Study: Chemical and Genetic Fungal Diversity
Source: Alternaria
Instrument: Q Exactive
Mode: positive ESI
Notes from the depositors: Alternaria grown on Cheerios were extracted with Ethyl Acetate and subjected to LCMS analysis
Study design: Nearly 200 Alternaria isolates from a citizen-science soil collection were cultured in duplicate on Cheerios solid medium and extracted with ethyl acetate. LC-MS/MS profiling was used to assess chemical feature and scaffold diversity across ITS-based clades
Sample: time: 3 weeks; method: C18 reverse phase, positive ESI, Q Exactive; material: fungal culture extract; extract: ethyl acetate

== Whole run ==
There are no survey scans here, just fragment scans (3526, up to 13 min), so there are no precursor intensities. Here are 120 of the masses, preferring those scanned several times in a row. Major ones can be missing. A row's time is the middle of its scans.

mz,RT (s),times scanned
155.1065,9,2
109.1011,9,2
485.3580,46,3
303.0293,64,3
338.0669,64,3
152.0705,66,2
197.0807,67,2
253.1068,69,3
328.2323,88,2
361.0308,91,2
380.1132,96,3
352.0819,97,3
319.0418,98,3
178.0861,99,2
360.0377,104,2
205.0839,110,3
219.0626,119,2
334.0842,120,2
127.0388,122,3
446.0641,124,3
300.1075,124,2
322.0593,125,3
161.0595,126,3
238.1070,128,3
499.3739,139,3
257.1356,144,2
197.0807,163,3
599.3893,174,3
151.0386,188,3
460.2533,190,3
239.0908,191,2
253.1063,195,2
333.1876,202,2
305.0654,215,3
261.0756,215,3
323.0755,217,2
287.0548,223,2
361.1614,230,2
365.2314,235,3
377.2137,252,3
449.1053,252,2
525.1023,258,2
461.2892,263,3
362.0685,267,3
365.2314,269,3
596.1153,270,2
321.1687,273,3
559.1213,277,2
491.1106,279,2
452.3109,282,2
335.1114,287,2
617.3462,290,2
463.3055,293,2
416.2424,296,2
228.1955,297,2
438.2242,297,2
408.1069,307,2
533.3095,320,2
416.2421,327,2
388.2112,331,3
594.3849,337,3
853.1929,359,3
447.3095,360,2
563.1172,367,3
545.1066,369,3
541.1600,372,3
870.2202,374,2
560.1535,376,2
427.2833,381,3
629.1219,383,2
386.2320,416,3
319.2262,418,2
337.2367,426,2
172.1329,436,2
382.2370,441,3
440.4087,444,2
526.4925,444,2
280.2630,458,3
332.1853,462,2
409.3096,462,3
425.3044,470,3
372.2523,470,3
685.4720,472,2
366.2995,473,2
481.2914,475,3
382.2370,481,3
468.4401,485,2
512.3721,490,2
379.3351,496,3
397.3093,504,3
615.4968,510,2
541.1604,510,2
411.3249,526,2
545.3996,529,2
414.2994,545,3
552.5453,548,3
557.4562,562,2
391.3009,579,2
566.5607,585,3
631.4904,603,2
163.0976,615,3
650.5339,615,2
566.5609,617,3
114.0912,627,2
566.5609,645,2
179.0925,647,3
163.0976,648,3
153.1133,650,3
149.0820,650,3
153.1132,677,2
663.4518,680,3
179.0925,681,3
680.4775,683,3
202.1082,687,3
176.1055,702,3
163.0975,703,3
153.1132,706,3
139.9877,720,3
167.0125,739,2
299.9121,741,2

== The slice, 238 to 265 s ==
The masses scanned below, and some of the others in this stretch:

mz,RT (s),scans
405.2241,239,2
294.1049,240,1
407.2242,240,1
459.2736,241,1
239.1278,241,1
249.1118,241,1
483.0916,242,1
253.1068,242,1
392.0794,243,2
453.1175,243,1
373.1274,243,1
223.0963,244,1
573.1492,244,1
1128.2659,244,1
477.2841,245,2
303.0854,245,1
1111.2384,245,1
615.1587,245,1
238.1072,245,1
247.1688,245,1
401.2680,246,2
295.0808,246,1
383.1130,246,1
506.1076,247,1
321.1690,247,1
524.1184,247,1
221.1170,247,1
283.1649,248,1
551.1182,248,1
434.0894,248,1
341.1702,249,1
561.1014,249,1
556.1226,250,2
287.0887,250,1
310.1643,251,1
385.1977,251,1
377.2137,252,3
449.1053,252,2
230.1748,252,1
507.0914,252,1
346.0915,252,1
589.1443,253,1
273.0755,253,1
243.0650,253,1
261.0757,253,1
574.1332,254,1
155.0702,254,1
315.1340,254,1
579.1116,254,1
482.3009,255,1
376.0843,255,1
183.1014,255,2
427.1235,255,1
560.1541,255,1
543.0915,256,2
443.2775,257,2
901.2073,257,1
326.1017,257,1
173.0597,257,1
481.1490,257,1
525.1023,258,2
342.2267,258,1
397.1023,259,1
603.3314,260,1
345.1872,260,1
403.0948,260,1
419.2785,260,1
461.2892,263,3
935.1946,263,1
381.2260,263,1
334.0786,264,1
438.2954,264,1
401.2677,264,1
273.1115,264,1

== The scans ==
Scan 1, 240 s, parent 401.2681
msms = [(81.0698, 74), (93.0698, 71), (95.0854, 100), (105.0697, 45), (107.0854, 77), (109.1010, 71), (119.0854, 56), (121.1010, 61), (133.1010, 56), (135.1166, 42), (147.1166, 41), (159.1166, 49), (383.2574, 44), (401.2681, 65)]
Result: Ion formula C25H37O4+; adduct and structure open. Estimated probability 1.00.
Peaks:
- 401.2681: precursor
- 383.2574: C25H35O3+ (loss of H2O)
- 159.1166: C12H15+
- 147.1166: C11H15+
- 135.1166: C10H15+
- 133.1010: C10H13+
- 121.1010: C9H13+
- 119.0854: C9H11+
- 109.1010: C8H13+
- 107.0854: C8H11+
- 105.0697: C8H9+
- 95.0854: C7H11+
- 93.0698: C7H9+
- 81.0698: C6H9+

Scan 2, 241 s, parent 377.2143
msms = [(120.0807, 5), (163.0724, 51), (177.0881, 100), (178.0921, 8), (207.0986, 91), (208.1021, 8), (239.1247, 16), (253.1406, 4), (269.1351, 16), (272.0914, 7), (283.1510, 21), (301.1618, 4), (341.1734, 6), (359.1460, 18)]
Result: Level 2: C14H28N6O6 | [M+H]+ | COCN(CO)c1nc(N(COC)COC)nc(N(COC)COC)n1.
Peaks:
- 301.1618: C11H21N6O4+ (loss of C3H8O2)
- 283.1510: C11H19N6O3+
- 207.0986: C8H11N6O+
- 177.0881: C7H9N6+
- 163.0724: C6H7N6+

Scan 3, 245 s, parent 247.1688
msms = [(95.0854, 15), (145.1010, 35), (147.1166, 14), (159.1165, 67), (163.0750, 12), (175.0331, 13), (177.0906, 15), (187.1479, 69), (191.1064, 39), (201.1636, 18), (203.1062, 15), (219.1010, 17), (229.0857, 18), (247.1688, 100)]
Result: Ion formula C16H23O2+; adduct and structure open. Estimated probability 1.00.
Peaks:
- 247.1688: precursor
- 203.1062: C13H15O2+ (loss of C3H8)
- 201.1636: C15H21+ (loss of CH2O2)
- 191.1064: C12H15O2+ (loss of C4H8)
- 187.1479: C14H19+ (loss of C2H4O2)
- 177.0906: C11H13O2+ (loss of C5H10)
- 163.0750: C10H11O2+ (loss of C6H12)
- 159.1165: C12H15+ (loss of C4H8O2)
- 147.1166: C11H15+
- 145.1010: C11H13+
- 95.0854: C7H11+

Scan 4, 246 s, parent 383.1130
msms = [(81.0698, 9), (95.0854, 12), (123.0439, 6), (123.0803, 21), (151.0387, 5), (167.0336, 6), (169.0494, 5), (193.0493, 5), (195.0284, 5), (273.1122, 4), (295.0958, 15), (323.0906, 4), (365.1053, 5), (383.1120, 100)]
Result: Likely formula C21H18O7 ([M+H]+, ion C21H19O7+). Estimated probability 0.79.
Peaks:
- 383.1120: precursor
- 323.0906: C19H15O5+ (loss of C2H4O2)
- 295.0958: C18H15O4+ (loss of C3H4O3)
- 195.0284: C9H7O5+
- 193.0493: C10H9O4+
- 169.0494: C8H9O4+
- 167.0336: C8H7O4+
- 151.0387: C8H7O3+
- 123.0803: C8H11O+
- 123.0439: C7H7O2+
- 95.0854: C7H11+
- 81.0698: C6H9+

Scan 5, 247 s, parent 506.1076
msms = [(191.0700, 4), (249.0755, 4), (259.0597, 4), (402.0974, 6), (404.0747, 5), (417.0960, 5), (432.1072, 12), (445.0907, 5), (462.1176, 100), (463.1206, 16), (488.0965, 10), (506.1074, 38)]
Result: Mass differences fit H2O to 488.0965, CO2 to 462.1176, C2H2O3 to 432.1072. Candidate ion formulas, none certain: C26H20NO10+ 0.90. Assuming C26H20NO10+: fragment formulas: 488.0965 C26H18NO9+, 462.1176 C25H20NO8+, 445.0907 C25H17O8+, 432.1072 C24H18NO7+, 417.0960 C24H17O7+, 404.0747 C22H14NO7+, 402.0974 C23H16NO6+, 259.0597 C14H11O5+, 249.0755 C13H13O5+, 191.0700 C11H11O3+.

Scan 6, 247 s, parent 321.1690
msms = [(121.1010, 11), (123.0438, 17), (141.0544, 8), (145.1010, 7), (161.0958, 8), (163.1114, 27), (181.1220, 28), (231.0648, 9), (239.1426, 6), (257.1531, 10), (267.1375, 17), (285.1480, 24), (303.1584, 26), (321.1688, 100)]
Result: Ion formula C18H25O5+; adduct and structure open. Estimated probability 1.00.
Peaks:
- 321.1688: precursor
- 303.1584: C18H23O4+ (loss of H2O)
- 285.1480: C18H21O3+ (loss of 2 H2O)
- 267.1375: C18H19O2+ (loss of 3 H2O)
- 257.1531: C17H21O2+ (loss of CH2O2 + H2O)
- 239.1426: C17H19O+
- 181.1220: C11H17O2+
- 163.1114: C11H15O+
- 161.0958: C11H13O+
- 145.1010: C11H13+
- 141.0544: C7H9O3+
- 123.0438: C7H7O2+
- 121.1010: C9H13+

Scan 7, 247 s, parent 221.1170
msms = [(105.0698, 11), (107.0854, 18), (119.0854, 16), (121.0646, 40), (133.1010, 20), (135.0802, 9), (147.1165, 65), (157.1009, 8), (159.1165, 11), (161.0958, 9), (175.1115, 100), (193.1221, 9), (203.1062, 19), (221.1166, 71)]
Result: Ion formula C13H17O3+; adduct and structure open. Estimated probability 1.00.
Peaks:
- 221.1166: precursor
- 203.1062: C13H15O2+ (loss of H2O)
- 193.1221: C12H17O2+ (loss of CO)
- 175.1115: C12H15O+ (loss of CH2O2)
- 161.0958: C11H13O+ (loss of C2H4O2)
- 159.1165: C12H15+ (loss of CH2O3)
- 157.1009: C12H13+ (loss of CH2O2 + H2O)
- 147.1165: C11H15+ (loss of C2H2O3)
- 135.0802: C9H11O+ (loss of C4H6O2)
- 133.1010: C10H13+ (loss of C3H4O3)
- 121.0646: C8H9O+
- 119.0854: C9H11+
- 107.0854: C8H11+
- 105.0698: C8H9+

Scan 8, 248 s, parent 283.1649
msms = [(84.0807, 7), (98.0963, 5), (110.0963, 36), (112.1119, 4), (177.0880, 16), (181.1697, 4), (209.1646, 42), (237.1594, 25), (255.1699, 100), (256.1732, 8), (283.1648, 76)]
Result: Ion formula C14H23N2O4+; adduct and structure open. Estimated probability 0.94. Likely class: Carboxylic acids and derivatives.
Peaks:
- 283.1648: precursor
- 255.1699: C13H23N2O3+ (loss of CO)
- 237.1594: C13H21N2O2+ (loss of CH2O2)
- 209.1646: C12H21N2O+ (loss of C2H2O3)
- 181.1697: C11H21N2+
- 112.1119: C7H14N+
- 110.0963: C7H12N+
- 98.0963: C6H12N+
- 84.0807: C5H10N+

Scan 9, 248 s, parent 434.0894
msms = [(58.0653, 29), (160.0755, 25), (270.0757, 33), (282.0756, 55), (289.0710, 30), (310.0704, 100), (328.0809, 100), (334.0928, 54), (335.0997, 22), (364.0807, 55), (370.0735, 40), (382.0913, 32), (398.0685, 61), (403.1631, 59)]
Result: Level 4: C20H19NO8S | [M+H]+.
Peaks:
- 398.0685: C20H16NO6S+ (loss of 2 H2O)
- 382.0913: C20H16NO7+
- 370.0735: C19H16NO5S+ (loss of CH2O2 + H2O)
- 364.0807: C20H14NO6+
- 335.0997: C16H17NO7+•
- 334.0928: C16H16NO7+ (loss of C4H4OS)
- 328.0809: C17H14NO6+
- 310.0704: C17H12NO5+
- 289.0710: C15H13O6+
- 282.0756: C16H12NO4+
- 270.0757: C15H12NO4+
- 160.0755: C10H10NO+
- 58.0653: C3H8N+

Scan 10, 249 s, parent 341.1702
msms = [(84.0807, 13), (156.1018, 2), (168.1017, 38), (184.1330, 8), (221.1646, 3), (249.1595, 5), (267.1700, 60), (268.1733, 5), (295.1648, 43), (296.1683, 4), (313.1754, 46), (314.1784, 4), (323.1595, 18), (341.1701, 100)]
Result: Likely formula C16H24N2O6 ([M+H]+, ion C16H25N2O6+). Estimated probability 0.87.
Peaks:
- 341.1701: precursor
- 323.1595: C16H23N2O5+ (loss of H2O)
- 313.1754: C15H25N2O5+ (loss of CO)
- 295.1648: C15H23N2O4+ (loss of CH2O2)
- 267.1700: C14H23N2O3+ (loss of C2H2O3)
- 249.1595: C14H21N2O2+ (loss of C2H4O4)
- 221.1646: C13H21N2O+
- 184.1330: C10H18NO2+
- 168.1017: C9H14NO2+
- 156.1018: C8H14NO2+
- 84.0807: C5H10N+

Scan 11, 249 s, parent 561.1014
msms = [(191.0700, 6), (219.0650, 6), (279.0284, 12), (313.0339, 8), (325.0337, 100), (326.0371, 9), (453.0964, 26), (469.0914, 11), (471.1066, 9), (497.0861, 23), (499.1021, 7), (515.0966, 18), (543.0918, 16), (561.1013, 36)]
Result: Ion formula C29H21O12+; adduct and structure open. Estimated probability 0.99.
Peaks:
- 561.1013: precursor
- 543.0918: C29H19O11+ (loss of H2O)
- 515.0966: C28H19O10+ (loss of CH2O2)
- 499.1021: C28H19O9+ (loss of CH2O3)
- 497.0861: C28H17O9+ (loss of CH2O2 + H2O)
- 471.1066: C27H19O8+ (loss of C2H2O4)
- 469.0914: C27H17O8+ (loss of C2H4O4)
- 453.0964: C27H17O7+
- 325.0337: C17H9O7+
- 313.0339: C16H9O7+
- 219.0650: C12H11O4+
- 191.0700: C11H11O3+

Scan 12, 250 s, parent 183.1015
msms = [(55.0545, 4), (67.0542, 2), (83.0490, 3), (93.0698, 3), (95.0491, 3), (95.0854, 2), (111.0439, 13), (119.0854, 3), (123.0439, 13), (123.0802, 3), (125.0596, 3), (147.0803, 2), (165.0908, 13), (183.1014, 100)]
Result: Ion formula C10H15O3+; adduct and structure open. Estimated probability 1.00.
Peaks:
- 183.1014: precursor
- 165.0908: C10H13O2+ (loss of H2O)
- 147.0803: C10H11O+ (loss of 2 H2O)
- 125.0596: C7H9O2+ (loss of C3H6O)
- 123.0802: C8H11O+ (loss of C2H4O2)
- 123.0439: C7H7O2+ (loss of C3H8O)
- 119.0854: C9H11+ (loss of CH2O2 + H2O)
- 111.0439: C6H7O2+ (loss of C4H8O)
- 95.0854: C7H11+ (loss of C3H4O3)
- 95.0491: C6H7O+ (loss of C4H8O2)
- 93.0698: C7H9+ (loss of C3H6O3)
- 83.0490: C5H7O+
- 67.0542: C5H7+
- 55.0545: C4H7+

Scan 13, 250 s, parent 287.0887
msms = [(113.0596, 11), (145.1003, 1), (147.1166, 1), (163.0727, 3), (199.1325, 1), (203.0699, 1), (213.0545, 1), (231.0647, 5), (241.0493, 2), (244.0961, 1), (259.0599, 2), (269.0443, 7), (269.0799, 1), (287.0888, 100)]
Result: Best ion formula, uncertain: C14H16NaO5+. Estimated probability 0.66.
Peaks:
- 287.0888: precursor
- 231.0647: C13H11O4+
- 213.0545: C13H9O3+
- 203.0699: C12H11O3+ (loss of C2H5NaO2)
- 163.0727: C8H12NaO2+
- 147.1166: C11H15+
- 145.1003: C11H13+
- 113.0596: C6H9O2+

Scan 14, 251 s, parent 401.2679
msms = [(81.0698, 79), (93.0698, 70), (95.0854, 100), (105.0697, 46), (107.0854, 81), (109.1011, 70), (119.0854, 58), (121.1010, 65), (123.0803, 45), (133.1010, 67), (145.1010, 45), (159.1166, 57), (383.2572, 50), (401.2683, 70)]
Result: Ion formula C25H37O4+; adduct and structure open. Estimated probability 1.00.
Peaks:
- 401.2683: precursor
- 383.2572: C25H35O3+ (loss of H2O)
- 159.1166: C12H15+
- 145.1010: C11H13+
- 133.1010: C10H13+
- 123.0803: C8H11O+
- 121.1010: C9H13+
- 119.0854: C9H11+
- 109.1011: C8H13+
- 107.0854: C8H11+
- 105.0697: C8H9+
- 95.0854: C7H11+
- 93.0698: C7H9+
- 81.0698: C6H9+

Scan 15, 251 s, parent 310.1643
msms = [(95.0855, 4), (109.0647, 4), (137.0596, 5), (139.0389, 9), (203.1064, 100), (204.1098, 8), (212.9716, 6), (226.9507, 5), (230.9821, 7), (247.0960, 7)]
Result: Likely formula C16H20O5 ([M+NH4]+, ion C16H24NO5+). Estimated probability 0.81.
Peaks:
- 247.0960: C14H15O4+
- 203.1064: C13H15O2+
- 139.0389: C7H7O3+
- 137.0596: C8H9O2+
- 109.0647: C7H9O+
- 95.0855: C7H11+

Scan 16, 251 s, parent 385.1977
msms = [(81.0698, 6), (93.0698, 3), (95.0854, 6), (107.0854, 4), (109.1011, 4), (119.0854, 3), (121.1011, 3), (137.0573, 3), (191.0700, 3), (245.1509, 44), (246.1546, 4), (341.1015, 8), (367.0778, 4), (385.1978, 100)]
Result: Likely formula C21H30O5 ([M+Na]+, ion C21H30NaO5+). Estimated probability 0.90.
Peaks:
- 385.1978: precursor
- 245.1509: C14H22NaO2+
- 191.0700: C11H11O3+
- 137.0573: C6H10NaO2+
- 121.1011: C9H13+
- 119.0854: C9H11+
- 109.1011: C8H13+
- 107.0854: C8H11+
- 95.0854: C7H11+
- 93.0698: C7H9+
- 81.0698: C6H9+

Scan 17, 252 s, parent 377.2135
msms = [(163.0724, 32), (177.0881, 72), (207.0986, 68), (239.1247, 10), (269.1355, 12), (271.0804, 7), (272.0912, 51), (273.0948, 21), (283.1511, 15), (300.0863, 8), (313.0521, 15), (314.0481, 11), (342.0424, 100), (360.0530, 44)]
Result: Likely COCN(CO)c1nc(N(COC)COC)nc(N(COC)COC)n1 (C14H28N6O6, [M+H]+).

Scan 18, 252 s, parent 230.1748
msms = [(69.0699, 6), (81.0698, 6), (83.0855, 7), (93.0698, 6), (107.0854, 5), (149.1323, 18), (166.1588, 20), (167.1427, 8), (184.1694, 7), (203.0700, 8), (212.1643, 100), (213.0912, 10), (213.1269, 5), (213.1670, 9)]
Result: Likely formula C12H23NO3 ([M+H]+, ion C12H24NO3+). Estimated probability 0.95.
Chance of each structure for C12H23NO3 [M+H]+:
- 12-amino-12-oxododecanoic acid, NC(=O)CCCCCCCCCCC(=O)O (in silico), p=0.21
- none of these, p=0.79
Peaks:
- 212.1643: C12H22NO2+ (loss of H2O)
- 184.1694: C11H22NO+ (loss of CH2O2)
- 167.1427: C11H19O+ (loss of CH5NO2)
- 166.1588: C11H20N+ (loss of CH2O2 + H2O)
- 149.1323: C11H17+
- 107.0854: C8H11+
- 93.0698: C7H9+
- 83.0855: C6H11+
- 81.0698: C6H9+
- 69.0699: C5H9+

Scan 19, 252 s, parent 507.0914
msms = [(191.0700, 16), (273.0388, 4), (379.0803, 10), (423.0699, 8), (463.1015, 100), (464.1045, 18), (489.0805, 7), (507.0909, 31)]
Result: Best ion formula, uncertain: C26H19O11+. Estimated probability 0.68.
Peaks:
- 507.0909: precursor
- 489.0805: C26H17O10+ (loss of H2O)
- 463.1015: C25H19O9+ (loss of CO2)
- 423.0699: C22H15O9+ (loss of C4H4O2)
- 379.0803: C21H15O7+
- 273.0388: C14H9O6+
- 191.0700: C11H11O3+

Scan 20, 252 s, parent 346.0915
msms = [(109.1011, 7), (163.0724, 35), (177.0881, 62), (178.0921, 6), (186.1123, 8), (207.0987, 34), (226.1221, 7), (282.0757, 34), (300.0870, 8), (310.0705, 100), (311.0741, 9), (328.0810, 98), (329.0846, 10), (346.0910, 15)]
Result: Likely formula C17H15NO7 ([M+H]+, ion C17H16NO7+). Estimated probability 0.79.
Peaks:
- 346.0910: precursor
- 328.0810: C17H14NO6+ (loss of H2O)
- 310.0705: C17H12NO5+ (loss of 2 H2O)
- 300.0870: C16H14NO5+ (loss of CH2O2)
- 282.0757: C16H12NO4+ (loss of CH2O2 + H2O)

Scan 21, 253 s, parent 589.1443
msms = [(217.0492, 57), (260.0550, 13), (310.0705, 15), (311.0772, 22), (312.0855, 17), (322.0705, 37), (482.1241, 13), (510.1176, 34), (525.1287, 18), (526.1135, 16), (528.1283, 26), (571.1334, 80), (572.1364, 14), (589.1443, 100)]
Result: Best ion formula, uncertain: C31H24ClF2N4O4+. Estimated probability 0.59.
Chance of each structure for C31H23ClF2N4O4 [M+H]+:
- Cn1c(=O)n(-c2cccc(-c3c(F)cc(C(N)=O)c4[nH]c5cc(C(C)(C)O)ccc5c34)c2Cl)c(=O)c2cccc(F)c21, p=0.06
- Cc1ccc2c(=O)n(-c3cccc(-c4c(F)cc(C(N)=O)c5[nH]c6cc(C(C)(C)O)ccc6c45)c3Cl)c(=O)[nH]c2c1F, p=0.04
- none of these, p=0.90
Peaks:
- 589.1443: precursor
- 571.1334: C31H22ClF2N4O3+ (loss of H2O)
- 528.1283: C30H21ClF2N3O2+ (loss of CH3NO2)
- 526.1135: C30H19ClF2N3O2+ (loss of CH5NO2)
- 525.1287: C30H20ClF2N4O+ (loss of CH2O2 + H2O)
- 510.1176: C30H19ClF2N3O+ (loss of CH5NO3)
- 322.0705: C15H15ClN2O4+•
- 312.0855: C15H12N4O4+•
- 311.0772: C15H11N4O4+
- 310.0705: C14H15ClN2O4+•
- 260.0550: C10H13ClN2O4+•

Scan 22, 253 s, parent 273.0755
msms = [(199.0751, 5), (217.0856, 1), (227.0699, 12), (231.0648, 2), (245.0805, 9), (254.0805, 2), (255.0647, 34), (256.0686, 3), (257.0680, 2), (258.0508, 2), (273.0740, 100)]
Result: Ion formula C15H13O5+; adduct and structure open. Estimated probability 1.00.
Peaks:
- 273.0740: precursor
- 255.0647: C15H11O4+ (loss of H2O)
- 245.0805: C14H13O4+ (loss of CO)
- 231.0648: C13H11O4+ (loss of C2H2O)
- 227.0699: C14H11O3+ (loss of CH2O2)
- 217.0856: C13H13O3+ (loss of C2O2)
- 199.0751: C13H11O2+ (loss of C2H2O3)

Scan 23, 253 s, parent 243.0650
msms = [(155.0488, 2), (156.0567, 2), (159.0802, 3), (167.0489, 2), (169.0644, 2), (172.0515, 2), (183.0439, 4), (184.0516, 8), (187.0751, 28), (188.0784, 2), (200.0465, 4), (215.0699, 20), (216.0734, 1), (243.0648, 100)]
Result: Ion formula C14H11O4+; adduct and structure open. Estimated probability 1.00.
Peaks:
- 243.0648: precursor
- 215.0699: C13H11O3+ (loss of CO)
- 200.0465: C12H8O3+•
- 187.0751: C12H11O2+ (loss of C2O2)
- 184.0516: C12H8O2+•
- 183.0439: C12H7O2+ (loss of C2H4O2)
- 169.0644: C12H9O+ (loss of C2H2O3)
- 167.0489: C12H7O+ (loss of C2H4O3)
- 159.0802: C11H11O+ (loss of C3O3)
- 155.0488: C11H7O+ (loss of C3H4O3)

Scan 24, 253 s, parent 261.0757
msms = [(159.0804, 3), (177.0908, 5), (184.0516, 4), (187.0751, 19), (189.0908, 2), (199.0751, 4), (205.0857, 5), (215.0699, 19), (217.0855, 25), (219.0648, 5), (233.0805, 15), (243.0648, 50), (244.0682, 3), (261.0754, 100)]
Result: Likely formula C14H12O5 ([M+H]+, ion C14H13O5+). Estimated probability 0.88.
Chance of each structure:
- 1-deoxyrubralactone, COc1cc(O)c2c(=O)oc3c(c2c1)C(C)CC3=O as [M+H]+, p=0.09
- Alternarienonic acid, COc1cc(O)c(C(=O)O)c(C2=C(C)CC(O)C2=O)c1 as [M+H-H2O]+, p=0.07
- none of these, p=0.84
Peaks:
- 261.0754: precursor
- 243.0648: C14H11O4+ (loss of H2O)
- 233.0805: C13H13O4+ (loss of CO)
- 219.0648: C12H11O4+ (loss of C2H2O)
- 217.0855: C13H13O3+ (loss of CO2)
- 215.0699: C13H11O3+ (loss of CH2O2)
- 205.0857: C12H13O3+ (loss of C2O2)
- 199.0751: C13H11O2+ (loss of CH2O3)
- 189.0908: C12H13O2+ (loss of C2O3)
- 187.0751: C12H11O2+ (loss of C2H2O3)
- 177.0908: C11H13O2+ (loss of C3O3)
- 159.0804: C11H11O+

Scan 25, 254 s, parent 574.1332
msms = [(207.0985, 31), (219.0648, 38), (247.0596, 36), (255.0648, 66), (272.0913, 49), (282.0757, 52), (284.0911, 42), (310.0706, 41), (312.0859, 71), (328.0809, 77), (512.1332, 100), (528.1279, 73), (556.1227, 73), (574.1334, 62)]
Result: Likely formula C30H23NO11 ([M+H]+, ion C30H24NO11+). Estimated probability 0.95.
Peaks:
- 574.1334: precursor
- 556.1227: C30H22NO10+ (loss of H2O)
- 528.1279: C29H22NO9+ (loss of CH2O2)
- 512.1332: C29H22NO8+ (loss of CH2O3)
- 328.0809: C17H14NO6+
- 312.0859: C17H14NO5+
- 310.0706: C17H12NO5+
- 284.0911: C16H14NO4+
- 282.0757: C16H12NO4+
- 272.0913: C15H14NO4+
- 255.0648: C15H11O4+
- 247.0596: C13H11O5+
- 219.0648: C12H11O4+

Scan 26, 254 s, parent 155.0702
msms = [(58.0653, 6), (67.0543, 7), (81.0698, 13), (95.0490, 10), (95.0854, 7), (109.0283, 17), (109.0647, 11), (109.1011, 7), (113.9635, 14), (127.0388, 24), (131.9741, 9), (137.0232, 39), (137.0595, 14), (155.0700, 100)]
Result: Likely formula C8H10O3 ([M+H]+, ion C8H11O3+). Estimated probability 0.74.
Peaks:
- 155.0700: precursor
- 137.0595: C8H9O2+ (loss of H2O)
- 127.0388: C6H7O3+ (loss of C2H4)
- 109.0647: C7H9O+ (loss of CH2O2)
- 109.0283: C6H5O2+ (loss of C2H6O)
- 95.0490: C6H7O+ (loss of C2H4O2)
- 81.0698: C6H9+ (loss of C2H2O3)
- 67.0543: C5H7+ (loss of C3H4O3)

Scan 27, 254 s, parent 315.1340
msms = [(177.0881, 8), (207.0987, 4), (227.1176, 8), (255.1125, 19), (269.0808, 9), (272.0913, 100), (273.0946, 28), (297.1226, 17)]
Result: Likely formula C17H18N2O4 ([M+H]+, ion C17H19N2O4+). A better scan would help confirm this. Estimated probability 0.79.
Peaks:
- 297.1226: C17H17N2O3+ (loss of H2O)
- 272.0913: C15H14NO4+ (loss of C2H5N)
- 269.0808: C16H13O4+ (loss of CH6N2)
- 255.1125: C15H15N2O2+ (loss of C2H4O2)
- 227.1176: C14H15N2O+ (loss of C3H4O3)

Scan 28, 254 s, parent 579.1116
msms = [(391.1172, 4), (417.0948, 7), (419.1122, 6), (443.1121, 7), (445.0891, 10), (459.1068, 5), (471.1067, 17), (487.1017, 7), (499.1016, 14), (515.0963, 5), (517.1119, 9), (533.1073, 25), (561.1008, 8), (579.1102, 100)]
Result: Likely formula C29H22O13 ([M+H]+, ion C29H23O13+). Estimated probability 0.97.
Peaks:
- 579.1102: precursor
- 561.1008: C29H21O12+ (loss of H2O)
- 533.1073: C28H21O11+ (loss of CH2O2)
- 517.1119: C28H21O10+ (loss of CH2O3)
- 515.0963: C28H19O10+ (loss of CH2O2 + H2O)
- 499.1016: C28H19O9+ (loss of CH4O4)
- 487.1017: C27H19O9+ (loss of C2H4O4)
- 471.1067: C27H19O8+
- 459.1068: C26H19O8+
- 443.1121: C26H19O7+
- 419.1122: C24H19O7+
- 391.1172: C23H19O6+

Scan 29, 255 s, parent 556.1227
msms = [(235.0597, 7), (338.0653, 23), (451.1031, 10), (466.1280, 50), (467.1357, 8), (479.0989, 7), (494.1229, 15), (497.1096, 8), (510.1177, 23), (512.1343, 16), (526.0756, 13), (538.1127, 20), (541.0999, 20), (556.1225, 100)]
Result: Likely formula C30H21NO10 ([M+H]+, ion C30H22NO10+). Estimated probability 0.97.
Peaks:
- 556.1225: precursor
- 541.0999: C29H19NO10+•
- 538.1127: C30H20NO9+ (loss of H2O)
- 526.0756: C28H16NO10+ (loss of C2H6)
- 512.1343: C29H22NO8+ (loss of CO2)
- 510.1177: C29H20NO8+ (loss of CH2O2)
- 497.1096: C28H19NO8+•
- 494.1229: C29H20NO7+ (loss of CH2O3)
- 479.0989: C28H17NO7+•
- 467.1357: C28H21NO6+•
- 466.1280: C28H20NO6+ (loss of C2H2O4)
- 451.1031: C24H19O9+
- 338.0653: C18H12NO6+
- 235.0597: C12H11O5+

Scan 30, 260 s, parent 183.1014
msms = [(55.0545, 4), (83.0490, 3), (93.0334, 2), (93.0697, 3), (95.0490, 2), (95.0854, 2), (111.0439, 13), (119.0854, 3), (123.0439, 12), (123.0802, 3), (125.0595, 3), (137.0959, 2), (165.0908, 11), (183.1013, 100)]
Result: Likely formula C10H14O3 ([M+H]+, ion C10H15O3+). Estimated probability 0.97.
Peaks:
- 183.1013: precursor
- 165.0908: C10H13O2+ (loss of H2O)
- 137.0959: C9H13O+ (loss of CH2O2)
- 125.0595: C7H9O2+ (loss of C3H6O)
- 123.0802: C8H11O+ (loss of C2H4O2)
- 123.0439: C7H7O2+ (loss of C3H8O)
- 119.0854: C9H11+ (loss of CH2O2 + H2O)
- 111.0439: C6H7O2+ (loss of C4H8O)
- 95.0854: C7H11+ (loss of C3H4O3)
- 95.0490: C6H7O+ (loss of C4H8O2)
- 93.0697: C7H9+ (loss of C3H6O3)
- 93.0334: C6H5O+ (loss of C4H10O2)
- 83.0490: C5H7O+
- 55.0545: C4H7+

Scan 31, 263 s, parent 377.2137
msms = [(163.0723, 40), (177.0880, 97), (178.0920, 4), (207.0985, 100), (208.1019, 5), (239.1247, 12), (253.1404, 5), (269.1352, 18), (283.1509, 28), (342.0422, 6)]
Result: Level 2: C14H28N6O6 | [M+H]+ | COCN(CO)c1nc(N(COC)COC)nc(N(COC)COC)n1.
Peaks:
- 283.1509: C11H19N6O3+
- 207.0985: C8H11N6O+
- 177.0880: C7H9N6+
- 163.0723: C6H7N6+

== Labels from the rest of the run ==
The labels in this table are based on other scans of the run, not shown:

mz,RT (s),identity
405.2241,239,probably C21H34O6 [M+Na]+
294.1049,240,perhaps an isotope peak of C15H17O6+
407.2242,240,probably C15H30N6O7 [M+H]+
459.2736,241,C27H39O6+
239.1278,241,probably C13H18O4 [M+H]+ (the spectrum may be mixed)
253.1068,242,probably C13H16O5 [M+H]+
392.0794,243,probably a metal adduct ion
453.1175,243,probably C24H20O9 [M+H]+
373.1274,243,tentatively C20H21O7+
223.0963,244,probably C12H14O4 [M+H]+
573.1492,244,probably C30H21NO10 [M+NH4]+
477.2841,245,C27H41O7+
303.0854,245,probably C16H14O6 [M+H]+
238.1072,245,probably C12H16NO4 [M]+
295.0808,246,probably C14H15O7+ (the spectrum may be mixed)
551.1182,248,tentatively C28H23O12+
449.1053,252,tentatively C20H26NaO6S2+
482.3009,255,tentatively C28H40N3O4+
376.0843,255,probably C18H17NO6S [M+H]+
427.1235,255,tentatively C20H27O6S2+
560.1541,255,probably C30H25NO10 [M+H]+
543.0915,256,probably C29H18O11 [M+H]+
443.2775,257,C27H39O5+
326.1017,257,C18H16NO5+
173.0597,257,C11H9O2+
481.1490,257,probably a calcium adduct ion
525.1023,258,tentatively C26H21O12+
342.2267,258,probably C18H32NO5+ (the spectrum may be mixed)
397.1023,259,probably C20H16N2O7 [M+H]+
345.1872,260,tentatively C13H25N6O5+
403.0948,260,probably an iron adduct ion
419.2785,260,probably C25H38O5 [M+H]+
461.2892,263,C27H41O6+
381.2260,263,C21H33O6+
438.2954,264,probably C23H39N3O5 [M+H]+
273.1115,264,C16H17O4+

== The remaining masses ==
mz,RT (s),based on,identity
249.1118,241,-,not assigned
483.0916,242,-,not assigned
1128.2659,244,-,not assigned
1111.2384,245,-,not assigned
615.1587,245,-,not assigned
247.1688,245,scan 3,C16H23O2+
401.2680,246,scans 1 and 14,C25H37O4+
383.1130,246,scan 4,probably C21H18O7 [M+H]+
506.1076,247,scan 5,not assigned
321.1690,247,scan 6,C18H25O5+
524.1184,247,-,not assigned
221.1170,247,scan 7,C13H17O3+
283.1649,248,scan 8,C14H23N2O4+
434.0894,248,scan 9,probably C20H19NO8S [M+H]+
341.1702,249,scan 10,probably C16H24N2O6 [M+H]+
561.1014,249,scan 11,C29H21O12+
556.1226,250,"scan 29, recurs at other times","probably C30H21NO10 [M+H]+ (perhaps background, or a peak's tail)"
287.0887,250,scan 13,tentatively C14H16NaO5+
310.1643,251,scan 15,probably C16H20O5 [M+NH4]+
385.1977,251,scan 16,probably C21H30O5 [M+Na]+
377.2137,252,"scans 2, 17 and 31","putatively COCN(CO)c1nc(N(COC)COC)nc(N(COC)COC)n1, C14H28N6O6 [M+H]+, usually a lab contaminant"
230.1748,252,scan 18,probably C12H23NO3 [M+H]+
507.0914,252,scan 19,tentatively C26H19O11+
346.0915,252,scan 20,probably C17H15NO7 [M+H]+
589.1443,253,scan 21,tentatively C31H24ClF2N4O4+
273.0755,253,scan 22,C15H13O5+
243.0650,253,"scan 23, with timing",probably [M+H-H2O]+ of the molecule that gives 261.0757 (C14H12O5)
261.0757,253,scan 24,probably C14H12O5 [M+H]+
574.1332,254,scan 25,probably C30H23NO11 [M+H]+
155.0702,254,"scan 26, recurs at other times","probably C8H10O3 [M+H]+ (perhaps background, or a peak's tail)"
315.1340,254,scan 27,probably C17H18N2O4 [M+H]+
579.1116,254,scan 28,probably C29H22O13 [M+H]+
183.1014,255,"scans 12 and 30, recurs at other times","probably C10H14O3 [M+H]+ (perhaps background, or a peak's tail)"
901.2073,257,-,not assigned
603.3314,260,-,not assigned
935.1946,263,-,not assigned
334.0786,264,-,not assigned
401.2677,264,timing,probably [M+H-H2O]+ of the molecule that gives 419.2785 (C25H38O5)

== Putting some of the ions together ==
- At 253 s, 2 masses probably come from one molecule, C14H12O5: 261.0757 [M+H]+ and 243.0650 [M+H-H2O]+.
- At 260 s, 2 masses probably come from one molecule, C25H38O5: 419.2785 [M+H]+ and 401.2677 [M+H-H2O]+.